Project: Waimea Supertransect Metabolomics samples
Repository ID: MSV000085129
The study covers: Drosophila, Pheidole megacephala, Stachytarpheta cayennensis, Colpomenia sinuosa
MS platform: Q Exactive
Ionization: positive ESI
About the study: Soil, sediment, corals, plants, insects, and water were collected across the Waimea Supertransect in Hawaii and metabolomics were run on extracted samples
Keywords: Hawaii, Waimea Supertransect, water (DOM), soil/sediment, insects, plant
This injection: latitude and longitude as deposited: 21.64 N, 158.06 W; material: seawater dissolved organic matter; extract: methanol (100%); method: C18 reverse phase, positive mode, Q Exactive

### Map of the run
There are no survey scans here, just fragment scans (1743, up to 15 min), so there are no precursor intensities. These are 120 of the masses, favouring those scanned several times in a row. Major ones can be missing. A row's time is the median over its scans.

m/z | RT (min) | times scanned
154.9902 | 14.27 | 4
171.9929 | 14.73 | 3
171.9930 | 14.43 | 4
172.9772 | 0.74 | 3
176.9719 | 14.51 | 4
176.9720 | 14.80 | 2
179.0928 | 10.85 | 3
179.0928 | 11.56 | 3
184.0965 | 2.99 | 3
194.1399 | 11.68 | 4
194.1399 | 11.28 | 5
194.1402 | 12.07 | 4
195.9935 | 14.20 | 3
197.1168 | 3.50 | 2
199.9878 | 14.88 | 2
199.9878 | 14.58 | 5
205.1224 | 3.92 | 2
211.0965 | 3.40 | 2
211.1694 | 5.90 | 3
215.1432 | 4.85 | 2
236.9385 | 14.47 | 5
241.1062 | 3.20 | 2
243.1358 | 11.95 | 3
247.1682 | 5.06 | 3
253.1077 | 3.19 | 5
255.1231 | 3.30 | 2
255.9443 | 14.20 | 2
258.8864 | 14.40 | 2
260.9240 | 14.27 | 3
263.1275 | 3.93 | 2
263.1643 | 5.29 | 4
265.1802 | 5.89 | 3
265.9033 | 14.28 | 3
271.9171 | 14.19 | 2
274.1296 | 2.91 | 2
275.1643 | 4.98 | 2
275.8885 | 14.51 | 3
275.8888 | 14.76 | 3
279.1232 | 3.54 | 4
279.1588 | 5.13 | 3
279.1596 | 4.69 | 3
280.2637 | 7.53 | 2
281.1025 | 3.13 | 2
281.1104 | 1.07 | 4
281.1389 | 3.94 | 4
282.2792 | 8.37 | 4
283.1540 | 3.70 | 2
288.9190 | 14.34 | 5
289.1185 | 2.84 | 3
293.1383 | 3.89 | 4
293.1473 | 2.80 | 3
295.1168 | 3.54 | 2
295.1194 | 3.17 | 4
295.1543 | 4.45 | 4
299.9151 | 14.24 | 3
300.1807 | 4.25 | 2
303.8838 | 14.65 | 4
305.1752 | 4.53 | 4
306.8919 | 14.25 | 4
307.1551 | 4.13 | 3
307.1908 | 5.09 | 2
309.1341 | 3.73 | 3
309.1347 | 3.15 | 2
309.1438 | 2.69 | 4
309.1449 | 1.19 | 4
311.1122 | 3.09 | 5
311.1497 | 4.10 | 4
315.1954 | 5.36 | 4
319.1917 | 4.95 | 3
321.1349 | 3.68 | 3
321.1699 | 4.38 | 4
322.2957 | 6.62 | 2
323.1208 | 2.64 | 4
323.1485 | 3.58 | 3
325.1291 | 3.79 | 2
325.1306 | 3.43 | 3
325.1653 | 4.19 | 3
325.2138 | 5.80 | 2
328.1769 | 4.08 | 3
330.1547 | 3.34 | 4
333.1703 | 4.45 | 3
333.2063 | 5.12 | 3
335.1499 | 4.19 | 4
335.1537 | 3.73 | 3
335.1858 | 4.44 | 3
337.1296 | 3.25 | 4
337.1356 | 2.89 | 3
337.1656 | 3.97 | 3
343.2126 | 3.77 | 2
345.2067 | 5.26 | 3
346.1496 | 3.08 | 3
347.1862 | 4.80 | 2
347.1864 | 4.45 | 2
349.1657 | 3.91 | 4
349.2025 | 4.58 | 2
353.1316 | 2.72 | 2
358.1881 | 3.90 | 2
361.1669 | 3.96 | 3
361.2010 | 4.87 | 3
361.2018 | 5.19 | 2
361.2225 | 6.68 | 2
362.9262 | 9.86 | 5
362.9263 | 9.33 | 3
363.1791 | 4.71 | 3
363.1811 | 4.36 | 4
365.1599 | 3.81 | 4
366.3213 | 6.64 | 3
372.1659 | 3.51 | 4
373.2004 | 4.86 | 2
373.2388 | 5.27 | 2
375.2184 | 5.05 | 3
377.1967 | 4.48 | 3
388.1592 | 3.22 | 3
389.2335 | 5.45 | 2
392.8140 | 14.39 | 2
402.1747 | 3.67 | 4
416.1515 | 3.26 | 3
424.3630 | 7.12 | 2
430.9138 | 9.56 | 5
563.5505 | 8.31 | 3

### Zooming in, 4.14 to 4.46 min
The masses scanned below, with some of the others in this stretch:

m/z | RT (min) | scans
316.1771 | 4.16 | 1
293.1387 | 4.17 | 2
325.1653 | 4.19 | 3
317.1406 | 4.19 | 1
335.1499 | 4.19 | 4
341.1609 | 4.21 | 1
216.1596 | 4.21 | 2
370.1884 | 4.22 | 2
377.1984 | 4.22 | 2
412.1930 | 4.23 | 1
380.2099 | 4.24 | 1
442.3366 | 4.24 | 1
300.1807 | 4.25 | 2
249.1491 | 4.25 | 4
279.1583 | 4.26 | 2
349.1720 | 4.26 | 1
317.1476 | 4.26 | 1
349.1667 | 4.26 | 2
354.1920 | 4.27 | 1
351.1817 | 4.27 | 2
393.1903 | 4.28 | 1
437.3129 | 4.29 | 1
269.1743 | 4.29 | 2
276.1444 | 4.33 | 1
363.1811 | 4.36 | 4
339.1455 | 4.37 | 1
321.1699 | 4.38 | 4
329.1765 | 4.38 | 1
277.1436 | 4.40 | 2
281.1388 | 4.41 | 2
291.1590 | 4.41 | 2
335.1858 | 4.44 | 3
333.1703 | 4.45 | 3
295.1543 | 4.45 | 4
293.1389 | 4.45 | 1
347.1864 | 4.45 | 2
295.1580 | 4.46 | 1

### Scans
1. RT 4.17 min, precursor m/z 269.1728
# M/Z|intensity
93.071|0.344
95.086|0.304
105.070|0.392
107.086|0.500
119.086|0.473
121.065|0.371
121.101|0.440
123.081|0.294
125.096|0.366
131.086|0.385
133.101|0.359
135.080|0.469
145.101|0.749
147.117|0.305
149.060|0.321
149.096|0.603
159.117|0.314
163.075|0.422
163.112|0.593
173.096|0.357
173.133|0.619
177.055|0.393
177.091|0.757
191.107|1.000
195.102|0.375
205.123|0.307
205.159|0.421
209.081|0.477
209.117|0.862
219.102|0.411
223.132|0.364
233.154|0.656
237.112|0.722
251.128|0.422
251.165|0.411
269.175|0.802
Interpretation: Likely formula C15H24O4 ([M+H]+, ion C15H25O4+).
Peaks:
  269.175 precursor
  251.165 C15H23O3+
  233.154 C15H21O2+
  209.117 C12H17O3+
  205.159 C14H21O+
  205.123 C13H17O2+
  195.102 C11H15O3+
  191.107 C12H15O2+
  173.133 C13H17+
  173.096 C12H13O+
  163.112 C11H15O+
  159.117 C12H15+
  149.096 C10H13O+
  147.117 C11H15+
  145.101 C11H13+
  135.080 C9H11O+
  133.101 C10H13+
  131.086 C10H11+
  125.096 C8H13O+
  123.081 C8H11O+
  121.101 C9H13+
  121.065 C8H9O+
  119.086 C9H11+
  107.086 C8H11+
  105.070 C8H9+
  95.086 C7H11+
  93.071 C7H9+

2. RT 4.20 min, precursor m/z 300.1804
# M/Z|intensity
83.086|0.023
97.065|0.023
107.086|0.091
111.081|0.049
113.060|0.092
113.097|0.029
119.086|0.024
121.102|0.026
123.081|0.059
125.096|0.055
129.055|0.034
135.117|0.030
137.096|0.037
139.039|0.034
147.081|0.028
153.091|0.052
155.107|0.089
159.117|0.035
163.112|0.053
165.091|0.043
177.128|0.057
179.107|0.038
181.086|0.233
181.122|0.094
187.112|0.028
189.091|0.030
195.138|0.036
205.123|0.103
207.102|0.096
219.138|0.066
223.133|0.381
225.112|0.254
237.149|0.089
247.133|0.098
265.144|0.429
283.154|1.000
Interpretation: Likely formula C15H22O5 ([M+NH4]+, ion C15H26NO5+).
Peaks:
  283.154 C15H23O5+
  265.144 C15H21O4+
  247.133 C15H19O3+
  237.149 C14H21O3+
  225.112 C12H17O4+
  223.133 C13H19O3+
  219.138 C14H19O2+
  207.102 C12H15O3+
  205.123 C13H17O2+
  181.122 C11H17O2+
  181.086 C10H13O3+
  177.128 C12H17O+
  165.091 C10H13O2+
  163.112 C11H15O+
  155.107 C9H15O2+
  153.091 C9H13O2+
  125.096 C8H13O+
  123.081 C8H11O+
  113.060 C6H9O2+
  111.081 C7H11O+
  107.086 C8H11+

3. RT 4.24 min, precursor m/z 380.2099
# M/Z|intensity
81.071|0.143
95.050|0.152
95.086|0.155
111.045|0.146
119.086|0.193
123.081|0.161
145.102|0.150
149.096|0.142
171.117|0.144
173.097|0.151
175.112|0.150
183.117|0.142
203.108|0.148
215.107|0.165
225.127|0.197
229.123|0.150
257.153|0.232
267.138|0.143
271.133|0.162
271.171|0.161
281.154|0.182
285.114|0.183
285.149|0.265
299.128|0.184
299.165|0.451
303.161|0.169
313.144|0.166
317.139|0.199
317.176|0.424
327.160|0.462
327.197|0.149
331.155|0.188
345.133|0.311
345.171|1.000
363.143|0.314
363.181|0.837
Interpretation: Likely formula C20H26O6 ([M+NH4]+, ion C20H30NO6+).
Peaks:
  363.181 C20H27O6+
  345.171 C20H25O5+
  331.155 C19H23O5+
  327.160 C20H23O4+
  317.176 C19H25O4+
  317.139 C18H21O5+
  313.144 C19H21O4+
  303.161 C18H23O4+
  299.165 C19H23O3+
  299.128 C18H19O4+
  285.149 C18H21O3+
  285.114 C17H17O4+
  281.154 C19H21O2+
  271.171 C18H23O2+
  271.133 C17H19O3+
  267.138 C18H19O2+
  229.123 C15H17O2+
  215.107 C14H15O2+
  203.108 C13H15O2+
  183.117 C14H15+
  175.112 C12H15O+
  173.097 C12H13O+
  171.117 C13H15+
  149.096 C10H13O+
  145.102 C11H13+
  123.081 C8H11O+
  119.086 C9H11+
  111.045 C6H7O2+
  95.086 C7H11+
  95.050 C6H7O+
  81.071 C6H9+

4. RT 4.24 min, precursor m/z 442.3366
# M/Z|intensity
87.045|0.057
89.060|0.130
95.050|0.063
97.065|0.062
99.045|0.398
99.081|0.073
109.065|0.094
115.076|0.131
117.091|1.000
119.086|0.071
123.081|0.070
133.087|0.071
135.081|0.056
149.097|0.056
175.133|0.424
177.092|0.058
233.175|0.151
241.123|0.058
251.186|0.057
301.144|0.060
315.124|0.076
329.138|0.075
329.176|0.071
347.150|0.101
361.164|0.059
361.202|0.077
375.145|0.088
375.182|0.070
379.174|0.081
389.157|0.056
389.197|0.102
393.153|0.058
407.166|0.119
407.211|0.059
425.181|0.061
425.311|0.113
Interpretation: Tentatively PPG (7), CC(O)COC(C)COC(C)COC(C)COC(C)COC(C)COC(C)CO or a related isomer (C21H44O8, [M+NH4]+). A better scan would help confirm this.
Ranked candidates for C21H44O8 [M+NH4]+:
  PPG (7), CC(O)COC(C)COC(C)COC(C)COC(C)COC(C)COC(C)CO 7%
  OCCCOCCCOCCCOCCCOCCCOCCCOCCCO 3%
  something else 90%
Peaks:
  425.311 C21H45O8+
  251.186 C12H27O5+
  233.175 C12H25O4+
  177.092 C11H13O2+
  175.133 C9H19O3+
  149.097 C10H13O+
  135.081 C9H11O+
  133.087 C6H13O3+
  123.081 C8H11O+
  119.086 C9H11+
  117.091 C6H13O2+
  115.076 C6H11O2+
  109.065 C7H9O+
  99.081 C6H11O+
  99.045 C5H7O2+
  97.065 C6H9O+
  95.050 C6H7O+
  89.060 C4H9O2+
  87.045 C4H7O2+

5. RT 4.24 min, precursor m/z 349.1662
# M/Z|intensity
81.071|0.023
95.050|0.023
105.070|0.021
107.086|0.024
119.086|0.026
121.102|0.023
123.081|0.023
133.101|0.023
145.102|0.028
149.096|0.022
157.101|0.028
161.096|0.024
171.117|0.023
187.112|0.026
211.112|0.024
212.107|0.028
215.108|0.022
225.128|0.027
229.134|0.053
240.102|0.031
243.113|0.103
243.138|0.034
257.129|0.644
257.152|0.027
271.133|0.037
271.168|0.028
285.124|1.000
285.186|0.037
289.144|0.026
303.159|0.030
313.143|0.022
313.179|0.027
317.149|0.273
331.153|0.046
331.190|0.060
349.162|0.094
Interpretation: Ion formula probably C19H25O6+. Much of the strong signal is not assigned to this ion.

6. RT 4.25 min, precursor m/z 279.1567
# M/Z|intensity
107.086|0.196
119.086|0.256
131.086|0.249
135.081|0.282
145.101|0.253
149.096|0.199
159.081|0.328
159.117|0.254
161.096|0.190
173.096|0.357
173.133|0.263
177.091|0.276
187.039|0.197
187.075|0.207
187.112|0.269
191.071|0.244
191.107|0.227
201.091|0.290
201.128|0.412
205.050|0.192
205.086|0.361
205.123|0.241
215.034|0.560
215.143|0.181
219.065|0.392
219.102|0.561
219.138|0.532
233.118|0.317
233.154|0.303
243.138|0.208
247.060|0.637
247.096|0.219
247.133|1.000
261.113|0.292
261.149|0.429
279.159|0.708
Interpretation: Ion formula probably C16H23O4+.
Peaks:
  279.159 precursor
  261.149 C16H21O3+
  247.133 C15H19O3+
  243.138 C16H19O2+
  233.154 C15H21O2+
  233.118 C14H17O3+
  219.138 C14H19O2+
  219.102 C13H15O3+
  215.143 C15H19O+
  205.123 C13H17O2+
  205.086 C12H13O3+
  201.128 C14H17O+
  201.091 C13H13O2+
  191.107 C12H15O2+
  191.071 C11H11O3+
  187.112 C13H15O+
  177.091 C11H13O2+
  173.133 C13H17+
  173.096 C12H13O+
  161.096 C11H13O+
  159.117 C12H15+
  159.081 C11H11O+
  149.096 C10H13O+
  145.101 C11H13+
  135.081 C9H11O+
  131.086 C10H11+
  119.086 C9H11+
  107.086 C8H11+

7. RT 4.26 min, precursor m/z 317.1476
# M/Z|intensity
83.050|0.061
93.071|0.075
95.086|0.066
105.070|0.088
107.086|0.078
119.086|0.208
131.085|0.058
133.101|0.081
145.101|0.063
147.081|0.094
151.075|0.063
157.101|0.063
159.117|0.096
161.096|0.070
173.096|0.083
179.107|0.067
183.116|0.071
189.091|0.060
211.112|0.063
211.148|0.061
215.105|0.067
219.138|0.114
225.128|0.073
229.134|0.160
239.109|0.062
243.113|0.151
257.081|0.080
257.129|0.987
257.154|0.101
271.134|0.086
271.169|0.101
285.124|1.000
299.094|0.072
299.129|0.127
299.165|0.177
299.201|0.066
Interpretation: Likely formula C17H20N2O4 ([M+H]+, ion C17H21N2O4+).
Peaks:
  285.124 C16H17N2O3+
  257.129 C15H17N2O2+
  257.081 C15H13O4+
  243.113 C14H15N2O2+
  239.109 C16H15O2+
  229.134 C14H17N2O+
  225.128 C16H17O+
  219.138 C14H19O2+
  215.105 C9H15N2O4+
  211.148 C16H19+
  211.112 C15H15O+
  189.091 C12H13O2+
  183.116 C14H15+
  179.107 C11H15O2+
  173.096 C12H13O+
  161.096 C11H13O+
  159.117 C12H15+
  157.101 C12H13+
  147.081 C10H11O+
  145.101 C11H13+
  133.101 C10H13+
  131.085 C10H11+
  119.086 C9H11+
  107.086 C8H11+
  105.070 C8H9+
  95.086 C7H11+
  93.071 C7H9+
  83.050 C5H7O+

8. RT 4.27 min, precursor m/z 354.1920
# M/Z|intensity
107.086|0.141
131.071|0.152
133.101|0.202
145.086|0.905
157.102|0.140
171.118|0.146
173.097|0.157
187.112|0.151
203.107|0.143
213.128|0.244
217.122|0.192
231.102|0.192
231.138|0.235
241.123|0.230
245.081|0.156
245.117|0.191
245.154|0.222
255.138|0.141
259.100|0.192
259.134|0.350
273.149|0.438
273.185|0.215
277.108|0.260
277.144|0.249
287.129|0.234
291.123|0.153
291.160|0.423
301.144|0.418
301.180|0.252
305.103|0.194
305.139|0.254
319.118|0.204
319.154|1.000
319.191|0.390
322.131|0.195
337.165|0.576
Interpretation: Likely formula C18H24O6 ([M+NH4]+, ion C18H28NO6+).
Peaks:
  337.165 C18H25O6+
  319.154 C18H23O5+
  305.139 C17H21O5+
  301.144 C18H21O4+
  291.160 C17H23O4+
  291.123 C16H19O5+
  287.129 C17H19O4+
  277.144 C16H21O4+
  277.108 C15H17O5+
  273.149 C17H21O3+
  259.134 C16H19O3+
  255.138 C17H19O2+
  245.154 C16H21O2+
  245.117 C15H17O3+
  241.123 C16H17O2+
  231.138 C15H19O2+
  217.122 C14H17O2+
  213.128 C15H17O+
  203.107 C13H15O2+
  187.112 C13H15O+
  173.097 C12H13O+
  171.118 C13H15+
  157.102 C12H13+
  145.086 C7H13O3+
  133.101 C10H13+
  131.071 C6H11O3+
  107.086 C8H11+

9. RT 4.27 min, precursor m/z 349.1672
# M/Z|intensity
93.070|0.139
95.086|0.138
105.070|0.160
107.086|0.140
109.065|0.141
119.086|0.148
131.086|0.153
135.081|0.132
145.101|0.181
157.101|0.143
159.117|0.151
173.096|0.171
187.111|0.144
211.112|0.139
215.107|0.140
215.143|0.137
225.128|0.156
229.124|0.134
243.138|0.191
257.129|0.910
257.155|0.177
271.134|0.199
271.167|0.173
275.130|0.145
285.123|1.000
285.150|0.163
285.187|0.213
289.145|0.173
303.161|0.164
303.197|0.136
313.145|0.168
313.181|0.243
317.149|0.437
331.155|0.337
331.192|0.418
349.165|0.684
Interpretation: Ion formula probably C19H25O6+.
Peaks:
  349.165 precursor
  331.155 C19H23O5+
  313.145 C19H21O4+
  303.161 C18H23O4+
  289.145 C17H21O4+
  285.150 C18H21O3+
  275.130 C16H19O4+
  271.134 C17H19O3+
  257.155 C17H21O2+
  243.138 C16H19O2+
  229.124 C15H17O2+
  225.128 C16H17O+
  215.143 C15H19O+
  215.107 C14H15O2+
  211.112 C15H15O+
  187.111 C13H15O+
  173.096 C12H13O+
  159.117 C12H15+
  157.101 C12H13+
  145.101 C11H13+
  135.081 C9H11O+
  131.086 C10H11+
  119.086 C9H11+
  109.065 C7H9O+
  107.086 C8H11+
  105.070 C8H9+
  95.086 C7H11+
  93.070 C7H9+

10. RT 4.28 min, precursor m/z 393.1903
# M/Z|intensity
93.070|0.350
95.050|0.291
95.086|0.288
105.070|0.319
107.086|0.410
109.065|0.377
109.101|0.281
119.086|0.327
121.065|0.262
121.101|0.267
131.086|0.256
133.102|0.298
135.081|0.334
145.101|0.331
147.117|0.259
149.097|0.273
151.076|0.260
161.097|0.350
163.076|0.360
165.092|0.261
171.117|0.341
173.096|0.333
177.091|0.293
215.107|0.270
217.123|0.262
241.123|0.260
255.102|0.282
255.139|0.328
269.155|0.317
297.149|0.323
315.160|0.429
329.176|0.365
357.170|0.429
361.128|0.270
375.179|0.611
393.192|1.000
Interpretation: Likely formula C21H28O7 ([M+H]+, ion C21H29O7+). Class: Prenol lipids.
Peaks:
  393.192 precursor
  375.179 C21H27O6+
  357.170 C21H25O5+
  329.176 C20H25O4+
  315.160 C19H23O4+
  297.149 C19H21O3+
  269.155 C18H21O2+
  255.139 C17H19O2+
  241.123 C16H17O2+
  217.123 C14H17O2+
  215.107 C14H15O2+
  177.091 C11H13O2+
  173.096 C12H13O+
  171.117 C13H15+
  165.092 C10H13O2+
  163.076 C10H11O2+
  161.097 C11H13O+
  151.076 C9H11O2+
  149.097 C10H13O+
  147.117 C11H15+
  145.101 C11H13+
  135.081 C9H11O+
  133.102 C10H13+
  131.086 C10H11+
  121.101 C9H13+
  121.065 C8H9O+
  119.086 C9H11+
  109.101 C8H13+
  109.065 C7H9O+
  107.086 C8H11+
  105.070 C8H9+
  95.086 C7H11+
  95.050 C6H7O+
  93.070 C7H9+

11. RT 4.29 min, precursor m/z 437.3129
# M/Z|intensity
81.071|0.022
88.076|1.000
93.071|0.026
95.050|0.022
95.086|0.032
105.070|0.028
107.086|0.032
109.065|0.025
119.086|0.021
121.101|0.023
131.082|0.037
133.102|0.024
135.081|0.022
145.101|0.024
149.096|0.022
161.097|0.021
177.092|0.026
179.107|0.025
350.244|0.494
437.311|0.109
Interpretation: Likely formula C23H40N4O4 ([M+H]+, ion C23H41N4O4+). Class: Oxazinanes.
Ranked candidates for C23H40N4O4 [M+H]+:
  O=C(NC1CCC(CC2CCC(NC(=O)N3CCOCC3)CC2)CC1)N1CCOCC1 (in silico) 22%
  something else 78%
Peaks:
  437.311 precursor
  350.244 C19H32N3O3+
  88.076 C4H10NO+

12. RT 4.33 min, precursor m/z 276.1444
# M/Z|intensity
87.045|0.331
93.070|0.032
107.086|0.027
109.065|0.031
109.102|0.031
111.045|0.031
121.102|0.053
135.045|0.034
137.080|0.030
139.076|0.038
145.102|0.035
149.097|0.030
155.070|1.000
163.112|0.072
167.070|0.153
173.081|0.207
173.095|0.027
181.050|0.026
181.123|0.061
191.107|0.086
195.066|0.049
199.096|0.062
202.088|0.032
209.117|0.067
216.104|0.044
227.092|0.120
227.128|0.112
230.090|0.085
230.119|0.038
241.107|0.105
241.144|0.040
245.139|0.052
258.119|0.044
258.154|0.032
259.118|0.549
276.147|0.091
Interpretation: Likely formula C12H18O6 ([M+NH4]+, ion C12H22NO6+).
Ranked candidates for C12H18O6 [M+NH4]+:
  4,8,12-trimethyl-1,5,9-trioxacyclododecane-2,6,10-trione, CC1CC(=O)OC(C)CC(=O)OC(C)CC(=O)O1 48%
  3,8,12-trimethyl-1,5,9-trioxacyclododecane-2,6,10-trione, CC1CC(=O)OCC(C)C(=O)OC(C)CC(=O)O1 6%
  3-(3-but-3-enoyloxybutanoyloxy)butanoic acid, C=CCC(=O)OC(C)CC(=O)OC(C)CC(=O)O 3%
  something else 43%
Peaks:
  276.147 precursor
  259.118 C12H19O6+
  241.107 C12H17O5+
  227.092 C11H15O5+
  199.096 C10H15O4+
  195.066 C10H11O4+
  181.123 C11H17O2+
  173.081 C8H13O4+
  167.070 C9H11O3+
  163.112 C11H15O+
  155.070 C8H11O3+
  121.102 C9H13+
  87.045 C4H7O2+

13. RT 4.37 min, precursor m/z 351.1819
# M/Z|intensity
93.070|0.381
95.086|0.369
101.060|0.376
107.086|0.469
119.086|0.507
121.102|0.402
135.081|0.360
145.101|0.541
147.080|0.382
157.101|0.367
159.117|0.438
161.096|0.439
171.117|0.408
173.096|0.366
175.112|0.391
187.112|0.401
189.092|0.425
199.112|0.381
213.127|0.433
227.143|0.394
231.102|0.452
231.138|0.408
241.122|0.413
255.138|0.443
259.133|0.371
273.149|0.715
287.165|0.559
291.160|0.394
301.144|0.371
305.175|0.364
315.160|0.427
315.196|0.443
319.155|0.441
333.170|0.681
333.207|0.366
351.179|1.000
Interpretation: Likely formula C19H26O6 ([M+H]+, ion C19H27O6+).
Peaks:
  351.179 precursor
  333.170 C19H25O5+
  319.155 C18H23O5+
  315.160 C19H23O4+
  305.175 C18H25O4+
  301.144 C18H21O4+
  291.160 C17H23O4+
  287.165 C18H23O3+
  273.149 C17H21O3+
  259.133 C16H19O3+
  255.138 C17H19O2+
  241.122 C16H17O2+
  231.138 C15H19O2+
  231.102 C14H15O3+
  227.143 C16H19O+
  213.127 C15H17O+
  199.112 C14H15O+
  189.092 C12H13O2+
  187.112 C13H15O+
  175.112 C12H15O+
  173.096 C12H13O+
  171.117 C13H15+
  161.096 C11H13O+
  159.117 C12H15+
  157.101 C12H13+
  147.080 C10H11O+
  145.101 C11H13+
  135.081 C9H11O+
  121.102 C9H13+
  119.086 C9H11+
  107.086 C8H11+
  101.060 C5H9O2+
  95.086 C7H11+
  93.070 C7H9+

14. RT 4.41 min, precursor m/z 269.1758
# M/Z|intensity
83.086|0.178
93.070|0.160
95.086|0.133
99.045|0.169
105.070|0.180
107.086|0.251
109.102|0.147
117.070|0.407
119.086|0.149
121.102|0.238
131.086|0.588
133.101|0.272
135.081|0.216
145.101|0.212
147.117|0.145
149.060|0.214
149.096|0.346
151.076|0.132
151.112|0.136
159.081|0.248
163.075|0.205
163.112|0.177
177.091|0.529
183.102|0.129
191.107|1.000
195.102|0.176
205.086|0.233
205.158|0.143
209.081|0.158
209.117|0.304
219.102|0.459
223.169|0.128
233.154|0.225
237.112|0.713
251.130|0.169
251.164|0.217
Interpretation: Composition C15H25O4+; not identified further.
Peaks:
  251.164 C15H23O3+
  233.154 C15H21O2+
  223.169 C14H23O2+
  209.117 C12H17O3+
  205.158 C14H21O+
  195.102 C11H15O3+
  191.107 C12H15O2+
  183.102 C10H15O3+
  163.112 C11H15O+
  151.112 C10H15O+
  151.076 C9H11O2+
  149.096 C10H13O+
  147.117 C11H15+
  145.101 C11H13+
  135.081 C9H11O+
  133.101 C10H13+
  131.086 C10H11+
  121.102 C9H13+
  119.086 C9H11+
  117.070 C9H9+
  109.102 C8H13+
  107.086 C8H11+
  105.070 C8H9+
  99.045 C5H7O2+
  95.086 C7H11+
  93.070 C7H9+
  83.086 C6H11+

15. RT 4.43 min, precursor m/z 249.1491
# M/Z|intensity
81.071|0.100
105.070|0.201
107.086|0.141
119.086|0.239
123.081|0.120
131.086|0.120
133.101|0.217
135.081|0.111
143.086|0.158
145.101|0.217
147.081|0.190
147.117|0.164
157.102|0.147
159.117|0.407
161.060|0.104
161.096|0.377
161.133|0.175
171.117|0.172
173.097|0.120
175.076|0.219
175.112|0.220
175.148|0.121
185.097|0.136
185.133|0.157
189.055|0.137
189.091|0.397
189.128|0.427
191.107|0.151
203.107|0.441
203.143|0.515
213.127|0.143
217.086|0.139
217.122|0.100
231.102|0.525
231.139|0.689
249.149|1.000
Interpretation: Likely formula C15H20O3 ([M+H]+, ion C15H21O3+). Class: Prenol lipids.
Peaks:
  249.149 precursor
  231.139 C15H19O2+
  217.122 C14H17O2+
  213.127 C15H17O+
  203.143 C14H19O+
  203.107 C13H15O2+
  191.107 C12H15O2+
  189.128 C13H17O+
  189.091 C12H13O2+
  185.133 C14H17+
  185.097 C13H13O+
  175.148 C13H19+
  175.112 C12H15O+
  175.076 C11H11O2+
  173.097 C12H13O+
  171.117 C13H15+
  161.133 C12H17+
  161.096 C11H13O+
  161.060 C10H9O2+
  159.117 C12H15+
  157.102 C12H13+
  147.117 C11H15+
  147.081 C10H11O+
  145.101 C11H13+
  143.086 C11H11+
  135.081 C9H11O+
  133.101 C10H13+
  131.086 C10H11+
  123.081 C8H11O+
  119.086 C9H11+
  107.086 C8H11+
  105.070 C8H9+
  81.071 C6H9+

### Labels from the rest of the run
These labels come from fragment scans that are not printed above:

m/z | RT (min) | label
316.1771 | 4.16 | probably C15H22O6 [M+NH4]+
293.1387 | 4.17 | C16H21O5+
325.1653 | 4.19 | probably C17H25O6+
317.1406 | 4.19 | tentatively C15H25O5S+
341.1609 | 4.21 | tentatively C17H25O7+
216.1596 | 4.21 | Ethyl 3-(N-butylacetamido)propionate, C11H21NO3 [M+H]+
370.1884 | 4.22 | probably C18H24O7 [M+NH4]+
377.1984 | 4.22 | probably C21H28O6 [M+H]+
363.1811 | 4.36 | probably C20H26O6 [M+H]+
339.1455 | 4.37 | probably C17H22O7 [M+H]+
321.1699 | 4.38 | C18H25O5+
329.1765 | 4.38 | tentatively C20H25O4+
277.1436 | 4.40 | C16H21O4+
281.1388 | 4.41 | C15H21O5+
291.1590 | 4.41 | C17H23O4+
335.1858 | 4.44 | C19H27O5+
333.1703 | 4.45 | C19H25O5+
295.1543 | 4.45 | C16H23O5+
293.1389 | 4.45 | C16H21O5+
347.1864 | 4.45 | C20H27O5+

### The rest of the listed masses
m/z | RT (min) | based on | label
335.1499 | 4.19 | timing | probably [M+H-H2O]+ of the molecule that gives 370.1884 (C18H24O7)
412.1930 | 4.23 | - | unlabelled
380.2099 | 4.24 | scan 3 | probably C20H26O6 [M+NH4]+
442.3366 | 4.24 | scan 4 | tentatively PPG (7) or an isomer, C21H44O8 [M+NH4]+, usually a lab contaminant
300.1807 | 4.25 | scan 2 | probably C15H22O5 [M+NH4]+
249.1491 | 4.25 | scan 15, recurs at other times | probably C15H20O3 [M+H]+ (perhaps background, or a peak's tail)
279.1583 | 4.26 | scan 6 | tentatively C16H23O4+
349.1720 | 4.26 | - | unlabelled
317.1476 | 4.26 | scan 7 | probably C17H20N2O4 [M+H]+
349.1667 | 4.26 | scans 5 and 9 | tentatively C19H25O6+ (the spectrum may be mixed)
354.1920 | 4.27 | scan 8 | probably C18H24O6 [M+NH4]+
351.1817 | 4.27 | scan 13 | probably C19H26O6 [M+H]+
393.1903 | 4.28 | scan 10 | probably C21H28O7 [M+H]+
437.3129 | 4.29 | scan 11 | probably C23H40N4O4 [M+H]+
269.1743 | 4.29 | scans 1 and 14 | probably C15H24O4 [M+H]+
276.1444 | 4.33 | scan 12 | probably C12H18O6 [M+NH4]+
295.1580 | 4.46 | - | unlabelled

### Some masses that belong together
- At 4.22 min, 2 masses probably come from one molecule, C18H24O7: 370.1884 [M+NH4]+ and 335.1499 [M+H-H2O]+.